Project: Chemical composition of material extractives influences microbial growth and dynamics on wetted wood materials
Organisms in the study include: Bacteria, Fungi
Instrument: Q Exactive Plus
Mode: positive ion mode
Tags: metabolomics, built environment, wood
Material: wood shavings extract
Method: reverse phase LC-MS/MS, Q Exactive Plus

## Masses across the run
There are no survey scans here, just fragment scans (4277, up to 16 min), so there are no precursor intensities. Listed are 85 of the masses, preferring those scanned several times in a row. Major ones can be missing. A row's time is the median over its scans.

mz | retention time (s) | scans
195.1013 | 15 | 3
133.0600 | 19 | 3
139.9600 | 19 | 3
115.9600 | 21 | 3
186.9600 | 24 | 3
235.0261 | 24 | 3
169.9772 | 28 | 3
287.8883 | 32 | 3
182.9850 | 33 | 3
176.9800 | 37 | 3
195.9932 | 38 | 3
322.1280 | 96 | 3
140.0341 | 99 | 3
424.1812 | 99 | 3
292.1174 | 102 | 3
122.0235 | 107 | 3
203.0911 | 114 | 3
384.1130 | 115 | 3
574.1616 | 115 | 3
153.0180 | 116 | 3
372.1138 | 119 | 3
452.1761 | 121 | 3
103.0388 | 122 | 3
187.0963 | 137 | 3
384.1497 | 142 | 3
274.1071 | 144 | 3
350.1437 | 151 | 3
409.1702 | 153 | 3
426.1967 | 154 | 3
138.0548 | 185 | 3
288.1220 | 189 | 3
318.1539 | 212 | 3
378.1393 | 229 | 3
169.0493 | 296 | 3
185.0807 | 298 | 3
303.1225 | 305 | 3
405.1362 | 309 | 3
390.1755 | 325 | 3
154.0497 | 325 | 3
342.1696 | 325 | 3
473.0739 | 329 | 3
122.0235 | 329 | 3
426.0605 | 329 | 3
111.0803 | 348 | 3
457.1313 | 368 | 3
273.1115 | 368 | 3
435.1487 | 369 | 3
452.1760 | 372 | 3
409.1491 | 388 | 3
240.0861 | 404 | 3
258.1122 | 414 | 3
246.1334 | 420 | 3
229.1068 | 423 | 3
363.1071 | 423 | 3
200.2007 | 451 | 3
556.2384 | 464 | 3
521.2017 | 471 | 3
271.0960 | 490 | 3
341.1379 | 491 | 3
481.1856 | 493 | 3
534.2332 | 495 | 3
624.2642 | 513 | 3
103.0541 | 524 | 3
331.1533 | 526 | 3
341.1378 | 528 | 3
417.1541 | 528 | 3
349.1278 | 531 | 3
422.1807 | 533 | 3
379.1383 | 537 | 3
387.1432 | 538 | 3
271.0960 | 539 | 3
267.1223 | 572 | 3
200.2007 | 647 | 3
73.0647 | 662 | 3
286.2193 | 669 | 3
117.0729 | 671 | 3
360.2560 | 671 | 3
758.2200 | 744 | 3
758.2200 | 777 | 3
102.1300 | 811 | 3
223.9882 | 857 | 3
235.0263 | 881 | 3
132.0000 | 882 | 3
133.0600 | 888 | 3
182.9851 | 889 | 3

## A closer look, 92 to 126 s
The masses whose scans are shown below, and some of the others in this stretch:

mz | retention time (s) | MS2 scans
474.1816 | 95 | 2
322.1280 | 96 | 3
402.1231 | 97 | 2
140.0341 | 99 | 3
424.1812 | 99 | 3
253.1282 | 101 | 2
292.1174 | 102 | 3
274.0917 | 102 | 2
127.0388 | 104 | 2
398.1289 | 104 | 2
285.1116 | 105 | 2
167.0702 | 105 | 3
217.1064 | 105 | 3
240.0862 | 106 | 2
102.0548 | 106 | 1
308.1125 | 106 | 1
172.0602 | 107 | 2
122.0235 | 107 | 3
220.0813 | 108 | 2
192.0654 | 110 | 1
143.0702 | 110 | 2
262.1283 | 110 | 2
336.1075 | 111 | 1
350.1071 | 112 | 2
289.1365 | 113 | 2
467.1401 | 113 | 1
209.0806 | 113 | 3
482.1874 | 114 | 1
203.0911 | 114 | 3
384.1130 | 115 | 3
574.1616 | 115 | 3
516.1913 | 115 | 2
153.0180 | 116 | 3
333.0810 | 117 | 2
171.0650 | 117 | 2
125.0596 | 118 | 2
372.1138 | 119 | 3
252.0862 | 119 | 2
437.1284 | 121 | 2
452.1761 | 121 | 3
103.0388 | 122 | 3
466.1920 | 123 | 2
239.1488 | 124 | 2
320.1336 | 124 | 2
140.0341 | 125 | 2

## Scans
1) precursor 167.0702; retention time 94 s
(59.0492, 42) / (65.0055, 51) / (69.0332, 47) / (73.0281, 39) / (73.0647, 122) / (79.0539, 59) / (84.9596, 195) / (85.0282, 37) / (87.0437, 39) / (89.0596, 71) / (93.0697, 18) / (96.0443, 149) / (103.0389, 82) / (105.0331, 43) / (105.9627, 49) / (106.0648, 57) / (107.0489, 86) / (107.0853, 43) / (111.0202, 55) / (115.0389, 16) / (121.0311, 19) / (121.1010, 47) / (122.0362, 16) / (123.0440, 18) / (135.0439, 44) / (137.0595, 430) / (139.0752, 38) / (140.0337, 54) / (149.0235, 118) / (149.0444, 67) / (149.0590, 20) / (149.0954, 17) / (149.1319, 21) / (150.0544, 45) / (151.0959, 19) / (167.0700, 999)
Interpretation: Likely formula C9H10O3 ([M+H]+, ion C9H11O3+).

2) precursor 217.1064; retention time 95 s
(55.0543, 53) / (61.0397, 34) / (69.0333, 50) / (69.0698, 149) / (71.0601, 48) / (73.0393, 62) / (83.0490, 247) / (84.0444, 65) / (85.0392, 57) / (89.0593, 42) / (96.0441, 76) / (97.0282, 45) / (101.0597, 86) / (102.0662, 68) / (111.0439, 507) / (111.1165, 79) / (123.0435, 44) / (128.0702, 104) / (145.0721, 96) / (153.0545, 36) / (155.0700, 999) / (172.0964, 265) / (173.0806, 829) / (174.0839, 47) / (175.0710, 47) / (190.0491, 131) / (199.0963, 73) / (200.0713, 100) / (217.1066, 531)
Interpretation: [M+H]+ of C10H16O5; best candidate, uncertain: Lactone G (AA-DEG), O=C1CCCCC(=O)OCCOCCO1. (p = 0.64).
Structure candidates, most likely first:
- Lactone G (AA-DEG), O=C1CCCCC(=O)OCCOCCO1 as [M+H]+: 0.64
- bis(2-hydroxyethyl) hexanedioate, O=C(CCCCC(=O)OCCO)OCCO as [M+H-H2O]+: 0.07
- 6-[2-(2-hydroxyethoxy)ethoxy]-6-oxohexanoic acid, O=C(O)CCCCC(=O)OCCOCCO as [M+H-H2O]+: 0.06
- none of these: 0.23
Peak assignments:
- 55.0543 C4H7+ loss of C6H10O5
- 69.0333 C4H5O+ loss of C6H12O4
- 69.0698 C5H9+ loss of C5H8O5
- 83.0490 C5H7O+ loss of C5H10O4
- 89.0593 C4H9O2+ loss of C6H8O3
- 97.0282 C5H5O2+ loss of C5H12O3
- 101.0597 C5H9O2+ loss of C5H8O3
- 111.0439 C6H7O2+ loss of C4H10O3
- 111.1165 C8H15+ loss of C2H2O5
- 123.0435 C7H7O2+
- 155.0700 C8H11O3+ loss of C2H6O2
- 173.0806 C8H13O4+ loss of C2H4O
- 199.0963 C10H15O4+ loss of H2O
- 217.1066 precursor

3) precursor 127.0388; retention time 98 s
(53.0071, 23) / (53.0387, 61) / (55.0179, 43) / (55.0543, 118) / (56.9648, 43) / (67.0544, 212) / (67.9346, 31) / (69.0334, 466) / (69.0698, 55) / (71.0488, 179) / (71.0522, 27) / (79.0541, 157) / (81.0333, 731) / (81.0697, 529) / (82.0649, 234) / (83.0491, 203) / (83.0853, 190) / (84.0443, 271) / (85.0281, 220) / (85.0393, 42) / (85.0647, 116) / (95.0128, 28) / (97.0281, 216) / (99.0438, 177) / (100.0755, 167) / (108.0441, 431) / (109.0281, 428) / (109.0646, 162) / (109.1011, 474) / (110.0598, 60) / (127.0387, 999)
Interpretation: Best ion formula, uncertain: C6H7O3+. (p = 0.90).
Peak assignments:
- 53.0387 C4H5+ loss of C2H2O3
- 55.0179 C3H3O+ loss of C3H4O2
- 55.0543 C4H7+ loss of C2O3
- 69.0334 C4H5O+ loss of C2H2O2
- 71.0488 C4H7O+ loss of C2O2
- 81.0333 C5H5O+ loss of CH2O2
- 83.0491 C5H7O+ loss of CO2
- 85.0281 C4H5O2+ loss of C2H2O
- 97.0281 C5H5O2+ loss of CH2O
- 99.0438 C5H7O2+ loss of CO
- 109.0281 C6H5O2+ loss of H2O
- 127.0387 precursor

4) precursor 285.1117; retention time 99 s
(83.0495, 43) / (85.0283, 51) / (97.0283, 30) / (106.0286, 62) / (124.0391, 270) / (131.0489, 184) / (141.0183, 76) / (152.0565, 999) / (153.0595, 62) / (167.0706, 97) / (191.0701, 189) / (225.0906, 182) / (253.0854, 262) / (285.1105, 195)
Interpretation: Best ion formula, uncertain: C17H17O4+. A better scan would help confirm this. Some main peaks are unassigned, so the spectrum may be mixed.

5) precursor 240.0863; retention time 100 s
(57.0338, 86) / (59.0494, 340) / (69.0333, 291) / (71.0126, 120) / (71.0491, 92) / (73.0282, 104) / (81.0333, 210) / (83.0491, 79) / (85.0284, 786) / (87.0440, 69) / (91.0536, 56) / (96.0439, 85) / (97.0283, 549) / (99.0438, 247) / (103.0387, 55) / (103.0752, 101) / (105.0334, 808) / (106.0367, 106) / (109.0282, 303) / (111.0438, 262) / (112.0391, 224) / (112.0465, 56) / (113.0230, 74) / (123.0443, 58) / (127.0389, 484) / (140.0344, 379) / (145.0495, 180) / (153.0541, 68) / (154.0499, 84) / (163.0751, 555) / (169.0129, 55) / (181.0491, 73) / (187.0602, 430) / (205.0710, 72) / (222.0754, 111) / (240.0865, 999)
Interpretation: Best ion formula, uncertain: C11H14NO5+. (p = 0.65).
Peak assignments:
- 57.0338 C3H5O+ loss of C8H9NO4
- 59.0494 C3H7O+ loss of C8H7NO4
- 69.0333 C4H5O+ loss of C7H9NO4
- 71.0126 C3H3O2+ loss of C8H11NO3
- 71.0491 C4H7O+ loss of C7H7NO4
- 73.0282 C3H5O2+ loss of C8H9NO3
- 81.0333 C5H5O+ loss of C6H9NO4
- 83.0491 C5H7O+ loss of C6H7NO4
- 85.0284 C4H5O2+ loss of C7H9NO3
- 87.0440 C4H7O2+ loss of C7H7NO3
- 91.0536 C7H7+ loss of C4H7NO5
- 96.0439 C5H6NO+ loss of C6H8O4
- 97.0283 C5H5O2+ loss of C6H9NO3
- 99.0438 C5H7O2+ loss of C6H7NO3
- 103.0387 C4H7O3+ loss of C7H7NO2
- 103.0752 C5H11O2+ loss of C6H3NO3
- 105.0334 C7H5O+ loss of C4H9NO4
- 109.0282 C6H5O2+ loss of C5H9NO3
- 111.0438 C6H7O2+ loss of C5H7NO3
- 112.0391 C5H6NO2+ loss of C6H8O3
- 113.0230 C5H5O3+ loss of C6H9NO2
- 123.0443 C7H7O2+ loss of C4H7NO3
- 127.0389 C6H7O3+ loss of C5H7NO2
- 140.0344 C6H6NO3+ loss of C5H8O2
- 145.0495 C6H9O4+ loss of C5H5NO
- 153.0541 C8H9O3+ loss of C3H5NO2
- 154.0499 C7H8NO3+ loss of C4H6O2
- 163.0751 C10H11O2+ loss of CH3NO3
- 169.0129 C7H5O5+ loss of C4H9N
- 181.0491 C9H9O4+ loss of C2H5NO
- 187.0602 C8H11O5+ loss of C3H3N
- 222.0754 C11H12NO4+ loss of H2O
- 240.0865 precursor

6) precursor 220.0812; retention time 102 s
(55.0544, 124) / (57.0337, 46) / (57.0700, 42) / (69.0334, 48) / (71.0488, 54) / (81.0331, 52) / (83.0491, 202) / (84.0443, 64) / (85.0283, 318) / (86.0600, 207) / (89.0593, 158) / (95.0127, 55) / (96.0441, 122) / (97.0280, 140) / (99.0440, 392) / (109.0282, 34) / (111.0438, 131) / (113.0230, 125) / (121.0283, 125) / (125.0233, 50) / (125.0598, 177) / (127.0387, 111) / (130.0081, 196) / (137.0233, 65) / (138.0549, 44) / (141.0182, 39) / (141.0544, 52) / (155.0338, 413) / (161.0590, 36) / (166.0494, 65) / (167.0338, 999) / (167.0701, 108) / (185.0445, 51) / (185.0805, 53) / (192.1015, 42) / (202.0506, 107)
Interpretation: Ion formula C8H14NO6+; adduct and structure open. (p = 1.00).
Peak assignments:
- 55.0544 C4H7+ loss of C4H7NO6
- 57.0337 C3H5O+ loss of C5H9NO5
- 57.0700 C4H9+ loss of C4H5NO6
- 69.0334 C4H5O+ loss of C4H9NO5
- 71.0488 C4H7O+ loss of C4H7NO5
- 81.0331 C5H5O+ loss of C3H9NO5
- 83.0491 C5H7O+ loss of C3H7NO5
- 85.0283 C4H5O2+ loss of C4H9NO4
- 89.0593 C4H9O2+ loss of C4H5NO4
- 95.0127 C5H3O2+
- 97.0280 C5H5O2+ loss of C3H9NO4
- 99.0440 C5H7O2+ loss of C3H7NO4
- 111.0438 C6H7O2+ loss of C2H7NO4
- 113.0230 C5H5O3+ loss of C3H9NO3
- 121.0283 C7H5O2+
- 125.0233 C6H5O3+
- 125.0598 C7H9O2+ loss of CH5NO4
- 127.0387 C6H7O3+ loss of C2H7NO3
- 137.0233 C7H5O3+
- 141.0544 C7H9O3+ loss of CH5NO3
- 155.0338 C7H7O4+
- 166.0494 C8H8NO3+ loss of 3 H2O
- 167.0338 C8H7O4+ loss of 2 H2O + NH3
- 185.0445 C8H9O5+ loss of H2O + NH3

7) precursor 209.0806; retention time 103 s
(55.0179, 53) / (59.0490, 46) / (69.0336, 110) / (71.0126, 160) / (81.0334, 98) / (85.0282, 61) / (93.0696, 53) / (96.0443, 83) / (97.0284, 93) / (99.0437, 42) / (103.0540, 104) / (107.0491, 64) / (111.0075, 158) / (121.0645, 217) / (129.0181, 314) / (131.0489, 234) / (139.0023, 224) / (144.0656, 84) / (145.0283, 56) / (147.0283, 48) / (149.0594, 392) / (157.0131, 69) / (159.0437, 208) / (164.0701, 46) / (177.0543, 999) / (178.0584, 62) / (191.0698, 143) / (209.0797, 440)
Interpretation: Ion formula C11H13O4+; adduct and structure open. May be an in-source fragment. (p = 1.00).
Peak assignments:
- 55.0179 C3H3O+ loss of C8H10O3
- 59.0490 C3H7O+ loss of C8H6O3
- 69.0336 C4H5O+ loss of C7H8O3
- 71.0126 C3H3O2+ loss of C8H10O2
- 81.0334 C5H5O+ loss of C6H8O3
- 85.0282 C4H5O2+ loss of C7H8O2
- 93.0696 C7H9+ loss of C4H4O4
- 97.0284 C5H5O2+ loss of C6H8O2
- 99.0437 C5H7O2+ loss of C6H6O2
- 103.0540 C8H7+ loss of C3H6O4
- 107.0491 C7H7O+ loss of C4H6O3
- 111.0075 C5H3O3+ loss of C6H10O
- 121.0645 C8H9O+ loss of C3H4O3
- 129.0181 C5H5O4+ loss of C6H8
- 131.0489 C9H7O+ loss of C2H6O3
- 145.0283 C9H5O2+
- 149.0594 C9H9O2+ loss of C2H4O2
- 159.0437 C10H7O2+
- 177.0543 C10H9O3+ loss of CH4O
- 191.0698 C11H11O3+ loss of H2O
- 209.0797 precursor

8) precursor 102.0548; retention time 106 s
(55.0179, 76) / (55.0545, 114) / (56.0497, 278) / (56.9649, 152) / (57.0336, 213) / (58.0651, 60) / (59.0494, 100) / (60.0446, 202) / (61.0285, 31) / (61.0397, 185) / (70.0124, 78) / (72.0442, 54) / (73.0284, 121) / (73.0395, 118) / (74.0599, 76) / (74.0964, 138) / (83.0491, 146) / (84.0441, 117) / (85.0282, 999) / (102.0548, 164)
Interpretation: Ion formula C4H8NO2+; adduct and structure open. (p = 0.99).
Peak assignments:
- 55.0179 C3H3O+ loss of CH5NO
- 56.0497 C3H6N+ loss of CH2O2
- 57.0336 C3H5O+ loss of CH3NO
- 58.0651 C3H8N+ loss of CO2
- 59.0494 C3H7O+ loss of HNCO
- 60.0446 C2H6NO+ loss of C2H2O
- 72.0442 C3H6NO+ loss of CH2O
- 73.0284 C3H5O2+ loss of CH3N
- 74.0599 C3H8NO+ loss of CO
- 84.0441 C4H6NO+ loss of H2O
- 85.0282 C4H5O2+ loss of NH3
- 102.0548 precursor

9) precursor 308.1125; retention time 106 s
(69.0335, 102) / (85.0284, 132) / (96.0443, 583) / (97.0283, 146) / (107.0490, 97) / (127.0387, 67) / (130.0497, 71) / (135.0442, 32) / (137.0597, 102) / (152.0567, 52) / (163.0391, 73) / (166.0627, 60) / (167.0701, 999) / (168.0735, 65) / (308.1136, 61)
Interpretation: Ion formula C15H18NO6+; adduct and structure open. (p = 0.90).
Peak assignments:
- 69.0335 C4H5O+
- 85.0284 C4H5O2+
- 96.0443 C5H6NO+
- 97.0283 C5H5O2+
- 107.0490 C7H7O+
- 127.0387 C6H7O3+ loss of C9H11NO3
- 130.0497 C5H8NO3+ loss of C10H10O3
- 137.0597 C8H9O2+ loss of C7H9NO4
- 163.0391 C9H7O3+ loss of C6H11NO3
- 167.0701 C9H11O3+ loss of C6H7NO3
- 308.1136 precursor

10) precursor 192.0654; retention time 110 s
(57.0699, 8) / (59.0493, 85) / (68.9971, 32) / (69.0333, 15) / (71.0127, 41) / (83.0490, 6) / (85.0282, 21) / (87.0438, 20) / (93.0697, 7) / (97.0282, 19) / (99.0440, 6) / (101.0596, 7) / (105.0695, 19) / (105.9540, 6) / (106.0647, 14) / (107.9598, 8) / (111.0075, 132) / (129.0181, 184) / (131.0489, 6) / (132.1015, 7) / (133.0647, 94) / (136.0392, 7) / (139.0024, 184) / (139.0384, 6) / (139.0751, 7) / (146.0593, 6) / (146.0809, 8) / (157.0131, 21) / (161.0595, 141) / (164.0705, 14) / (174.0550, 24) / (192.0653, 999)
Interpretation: Best ion formula, uncertain: C10H10NO3+.

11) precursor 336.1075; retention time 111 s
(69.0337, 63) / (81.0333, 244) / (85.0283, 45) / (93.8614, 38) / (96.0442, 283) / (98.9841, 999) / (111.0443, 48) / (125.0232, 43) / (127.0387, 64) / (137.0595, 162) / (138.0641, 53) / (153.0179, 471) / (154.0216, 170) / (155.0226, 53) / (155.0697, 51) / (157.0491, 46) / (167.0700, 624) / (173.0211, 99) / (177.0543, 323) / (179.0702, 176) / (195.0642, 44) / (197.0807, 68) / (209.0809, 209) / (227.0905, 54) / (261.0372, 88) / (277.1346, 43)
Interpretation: Best ion formula, uncertain: C16H18NO7+. This ion alone may not settle the call. (p = 0.63).
Peak assignments:
- 69.0337 C4H5O+
- 81.0333 C5H5O+
- 85.0283 C4H5O2+
- 96.0442 C5H6NO+
- 111.0443 C6H7O2+
- 125.0232 C6H5O3+
- 127.0387 C6H7O3+
- 137.0595 C8H9O2+ loss of C8H9NO5
- 153.0179 C7H5O4+ loss of C9H13NO3
- 155.0697 C8H11O3+ loss of C8H7NO4
- 157.0491 C7H9O4+ loss of C9H9NO3
- 167.0700 C9H11O3+ loss of C7H7NO4
- 177.0543 C10H9O3+ loss of C6H9NO4
- 179.0702 C10H11O3+ loss of C6H7NO4
- 195.0642 C10H11O4+ loss of C6H7NO3
- 197.0807 C10H13O4+ loss of C6H5NO3
- 209.0809 C11H13O4+ loss of C5H5NO3
- 227.0905 C11H15O5+ loss of C5H3NO2

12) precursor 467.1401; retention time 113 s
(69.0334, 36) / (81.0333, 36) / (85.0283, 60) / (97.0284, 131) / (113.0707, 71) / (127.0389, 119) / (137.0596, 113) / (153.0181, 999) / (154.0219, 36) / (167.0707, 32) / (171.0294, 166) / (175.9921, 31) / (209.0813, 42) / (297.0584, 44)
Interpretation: Likely formula C18H26O14 ([M+H]+, ion C18H27O14+). (p = 0.96).
Structure candidates for C18H26O14 [M+H]+, most likely first:
- O=C(OCC1OC(OC(CO)C(O)(CO)CO)C(O)C(O)C1O)c1cc(O)c(O)c(O)c1: 0.13
- O=C(OCC1OC(OCC(O)C(O)C(O)CO)C(O)C(O)C1O)c1cc(O)c(O)c(O)c1 (in silico): 0.09
- O=C(OCC1OC(OC(CO)C(O)C(O)CO)C(O)C(O)C1O)c1cc(O)c(O)c(O)c1 (in silico): 0.03
- none of these: 0.75
Peak assignments:
- 85.0283 C4H5O2+
- 97.0284 C5H5O2+
- 127.0389 C6H7O3+
- 137.0596 C8H9O2+
- 153.0181 C7H5O4+
- 171.0294 C7H7O5+
- 209.0813 C11H13O4+

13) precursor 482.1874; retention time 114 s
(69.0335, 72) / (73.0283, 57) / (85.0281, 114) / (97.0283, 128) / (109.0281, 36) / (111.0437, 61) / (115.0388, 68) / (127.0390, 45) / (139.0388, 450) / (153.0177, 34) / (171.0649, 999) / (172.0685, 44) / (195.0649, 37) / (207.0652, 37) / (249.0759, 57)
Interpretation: Likely formula C19H28O13 ([M+NH4]+, ion C19H32NO13+). (p = 0.99). Likely class: Organooxygen compounds.
Structure candidates for C19H28O13 [M+NH4]+, most likely first:
- COc1cc(OC2OC(COC3OCC(O)C(O)C3O)C(O)C(O)C2O)cc(OC)c1O (in silico): 0.15
- COc1cc(O)cc(OC)c1OC1OC(COC2OCC(O)C(O)C2O)C(O)C(O)C1O: 0.08
- none of these: 0.77
Peak assignments:
- 69.0335 C4H5O+
- 73.0283 C3H5O2+
- 85.0281 C4H5O2+
- 97.0283 C5H5O2+
- 111.0437 C6H7O2+
- 115.0388 C5H7O3+
- 127.0390 C6H7O3+
- 139.0388 C7H7O3+
- 171.0649 C8H11O4+
- 249.0759 C13H13O5+

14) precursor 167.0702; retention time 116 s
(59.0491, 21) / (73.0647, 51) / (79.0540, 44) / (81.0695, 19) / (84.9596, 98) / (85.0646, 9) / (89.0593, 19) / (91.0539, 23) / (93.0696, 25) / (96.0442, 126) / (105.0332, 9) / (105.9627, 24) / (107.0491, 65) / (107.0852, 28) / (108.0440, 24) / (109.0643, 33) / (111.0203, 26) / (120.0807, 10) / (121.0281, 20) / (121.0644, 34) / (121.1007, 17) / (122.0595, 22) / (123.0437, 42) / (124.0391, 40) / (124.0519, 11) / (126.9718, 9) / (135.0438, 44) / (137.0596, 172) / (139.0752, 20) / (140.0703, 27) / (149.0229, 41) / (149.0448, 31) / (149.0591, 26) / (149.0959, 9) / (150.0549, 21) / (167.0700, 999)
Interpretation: Likely formula C9H10O3 ([M+H]+, ion C9H11O3+). (p = 0.71).
Structure candidates for C9H10O3 [M+H]+, most likely first:
- COC(C(=O)O)c1ccccc1: 0.06
- 3-(4-hydroxyphenyl)propionic acid, O=C(O)CCc1ccc(O)cc1: 0.04
- none of these: 0.90
Peak assignments:
- 59.0491 C3H7O+ loss of C6H4O2
- 79.0540 C6H7+ loss of C3H4O3
- 81.0695 C6H9+ loss of C3H2O3
- 85.0646 C5H9O+ loss of C4H2O2
- 91.0539 C7H7+ loss of C2H4O3
- 93.0696 C7H9+ loss of C2H2O3
- 105.0332 C7H5O+ loss of C2H6O2
- 107.0491 C7H7O+ loss of C2H4O2
- 109.0643 C7H9O+ loss of C2H2O2
- 121.0281 C7H5O2+ loss of C2H6O
- 121.0644 C8H9O+ loss of CH2O2
- 123.0437 C7H7O2+ loss of C2H4O
- 135.0438 C8H7O2+ loss of CH4O
- 137.0596 C8H9O2+ loss of CH2O
- 139.0752 C8H11O2+ loss of CO
- 149.0591 C9H9O2+ loss of H2O
- 167.0700 precursor

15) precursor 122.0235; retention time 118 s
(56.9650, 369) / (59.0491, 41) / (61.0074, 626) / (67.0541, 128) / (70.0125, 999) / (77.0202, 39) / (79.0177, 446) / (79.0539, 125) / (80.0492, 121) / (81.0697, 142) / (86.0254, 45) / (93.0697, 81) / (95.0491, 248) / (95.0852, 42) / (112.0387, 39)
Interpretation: Ion formula C6H4NO2+; adduct and structure open. Some main peaks are unassigned, so the spectrum may be mixed.

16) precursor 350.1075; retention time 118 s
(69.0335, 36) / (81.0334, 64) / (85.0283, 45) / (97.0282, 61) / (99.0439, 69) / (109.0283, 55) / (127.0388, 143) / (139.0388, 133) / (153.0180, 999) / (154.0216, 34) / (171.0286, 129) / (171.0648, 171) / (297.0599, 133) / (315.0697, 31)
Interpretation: Ion formula C13H20NO10+; adduct and structure open. (p = 0.99). Likely class: Benzene and substituted derivatives.
Peak assignments:
- 81.0334 C5H5O+
- 85.0283 C4H5O2+
- 97.0282 C5H5O2+
- 99.0439 C5H7O2+
- 109.0283 C6H5O2+
- 127.0388 C6H7O3+
- 139.0388 C7H7O3+
- 153.0180 C7H5O4+ loss of C6H15NO6
- 171.0286 C7H7O5+ loss of C6H13NO5
- 171.0648 C8H11O4+ loss of C5H9NO6
- 297.0599 C13H13O8+ loss of 2 H2O + NH3

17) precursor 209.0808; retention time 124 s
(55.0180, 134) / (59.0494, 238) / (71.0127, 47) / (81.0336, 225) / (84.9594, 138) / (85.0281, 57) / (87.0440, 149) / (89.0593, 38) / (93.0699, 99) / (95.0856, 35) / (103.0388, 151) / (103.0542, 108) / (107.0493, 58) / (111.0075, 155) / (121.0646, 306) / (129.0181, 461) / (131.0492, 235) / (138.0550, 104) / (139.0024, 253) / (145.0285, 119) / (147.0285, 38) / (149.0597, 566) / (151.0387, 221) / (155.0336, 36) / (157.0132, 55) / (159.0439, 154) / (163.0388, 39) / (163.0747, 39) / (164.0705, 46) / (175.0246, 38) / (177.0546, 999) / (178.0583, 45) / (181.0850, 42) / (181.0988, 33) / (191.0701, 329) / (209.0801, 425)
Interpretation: Ion formula C11H13O4+; adduct and structure open. (p = 1.00).
Peak assignments:
- 55.0180 C3H3O+ loss of C8H10O3
- 59.0494 C3H7O+ loss of C8H6O3
- 71.0127 C3H3O2+ loss of C8H10O2
- 81.0336 C5H5O+ loss of C6H8O3
- 85.0281 C4H5O2+ loss of C7H8O2
- 87.0440 C4H7O2+ loss of C7H6O2
- 93.0699 C7H9+ loss of C4H4O4
- 103.0388 C4H7O3+ loss of C7H6O
- 103.0542 C8H7+ loss of C3H6O4
- 107.0493 C7H7O+ loss of C4H6O3
- 111.0075 C5H3O3+ loss of C6H10O
- 121.0646 C8H9O+ loss of C3H4O3
- 129.0181 C5H5O4+ loss of C6H8
- 131.0492 C9H7O+ loss of C2H6O3
- 145.0285 C9H5O2+
- 149.0597 C9H9O2+ loss of C2H4O2
- 151.0387 C8H7O3+ loss of C3H6O
- 159.0439 C10H7O2+
- 177.0546 C10H9O3+ loss of CH4O
- 181.0850 C10H13O3+ loss of CO
- 191.0701 C11H11O3+ loss of H2O
- 209.0801 precursor

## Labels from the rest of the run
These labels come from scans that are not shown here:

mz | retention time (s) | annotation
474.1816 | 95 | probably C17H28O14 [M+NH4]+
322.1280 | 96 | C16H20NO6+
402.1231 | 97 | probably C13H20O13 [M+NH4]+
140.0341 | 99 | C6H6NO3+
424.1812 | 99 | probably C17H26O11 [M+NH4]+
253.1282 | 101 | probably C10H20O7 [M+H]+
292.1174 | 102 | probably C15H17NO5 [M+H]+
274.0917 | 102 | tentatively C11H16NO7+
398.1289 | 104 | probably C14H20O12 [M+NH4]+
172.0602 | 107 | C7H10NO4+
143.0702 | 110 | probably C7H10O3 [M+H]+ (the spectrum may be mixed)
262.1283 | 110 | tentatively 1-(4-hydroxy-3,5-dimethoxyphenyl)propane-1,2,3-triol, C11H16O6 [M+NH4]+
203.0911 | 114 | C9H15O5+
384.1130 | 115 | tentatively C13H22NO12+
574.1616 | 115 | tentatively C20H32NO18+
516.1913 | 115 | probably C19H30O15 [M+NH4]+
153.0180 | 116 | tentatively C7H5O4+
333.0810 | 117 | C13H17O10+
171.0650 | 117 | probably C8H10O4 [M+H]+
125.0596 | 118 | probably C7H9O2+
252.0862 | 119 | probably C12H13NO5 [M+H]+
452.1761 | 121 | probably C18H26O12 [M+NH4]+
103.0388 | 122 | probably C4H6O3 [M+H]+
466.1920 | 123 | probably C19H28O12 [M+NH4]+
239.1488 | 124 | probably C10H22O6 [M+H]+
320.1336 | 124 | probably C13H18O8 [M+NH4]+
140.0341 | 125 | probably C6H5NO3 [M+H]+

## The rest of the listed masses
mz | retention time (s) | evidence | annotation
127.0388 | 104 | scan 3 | tentatively C6H7O3+
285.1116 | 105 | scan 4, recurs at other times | tentatively C17H17O4+ (the spectrum may be mixed) (perhaps background, or a peak's tail)
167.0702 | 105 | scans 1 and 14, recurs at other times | probably C9H10O3 [M+H]+ (perhaps background, or a peak's tail)
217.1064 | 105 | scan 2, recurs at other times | tentatively Lactone G (AA-DEG), C10H16O5 [M+H]+, usually a lab contaminant (perhaps background, or a peak's tail)
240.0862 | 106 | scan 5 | tentatively C11H14NO5+
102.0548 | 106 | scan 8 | C4H8NO2+
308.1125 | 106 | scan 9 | C15H18NO6+
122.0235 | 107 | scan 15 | probably C6H4NO2+ (the spectrum may be mixed)
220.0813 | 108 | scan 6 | C8H14NO6+
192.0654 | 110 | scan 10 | tentatively C10H10NO3+
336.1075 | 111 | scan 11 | tentatively C16H18NO7+
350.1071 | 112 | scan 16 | C13H20NO10+
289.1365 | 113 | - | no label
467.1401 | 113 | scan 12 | probably C18H26O14 [M+H]+
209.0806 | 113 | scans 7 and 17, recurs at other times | C11H13O4+ (perhaps background, or a peak's tail)
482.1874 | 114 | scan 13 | probably C19H28O13 [M+NH4]+
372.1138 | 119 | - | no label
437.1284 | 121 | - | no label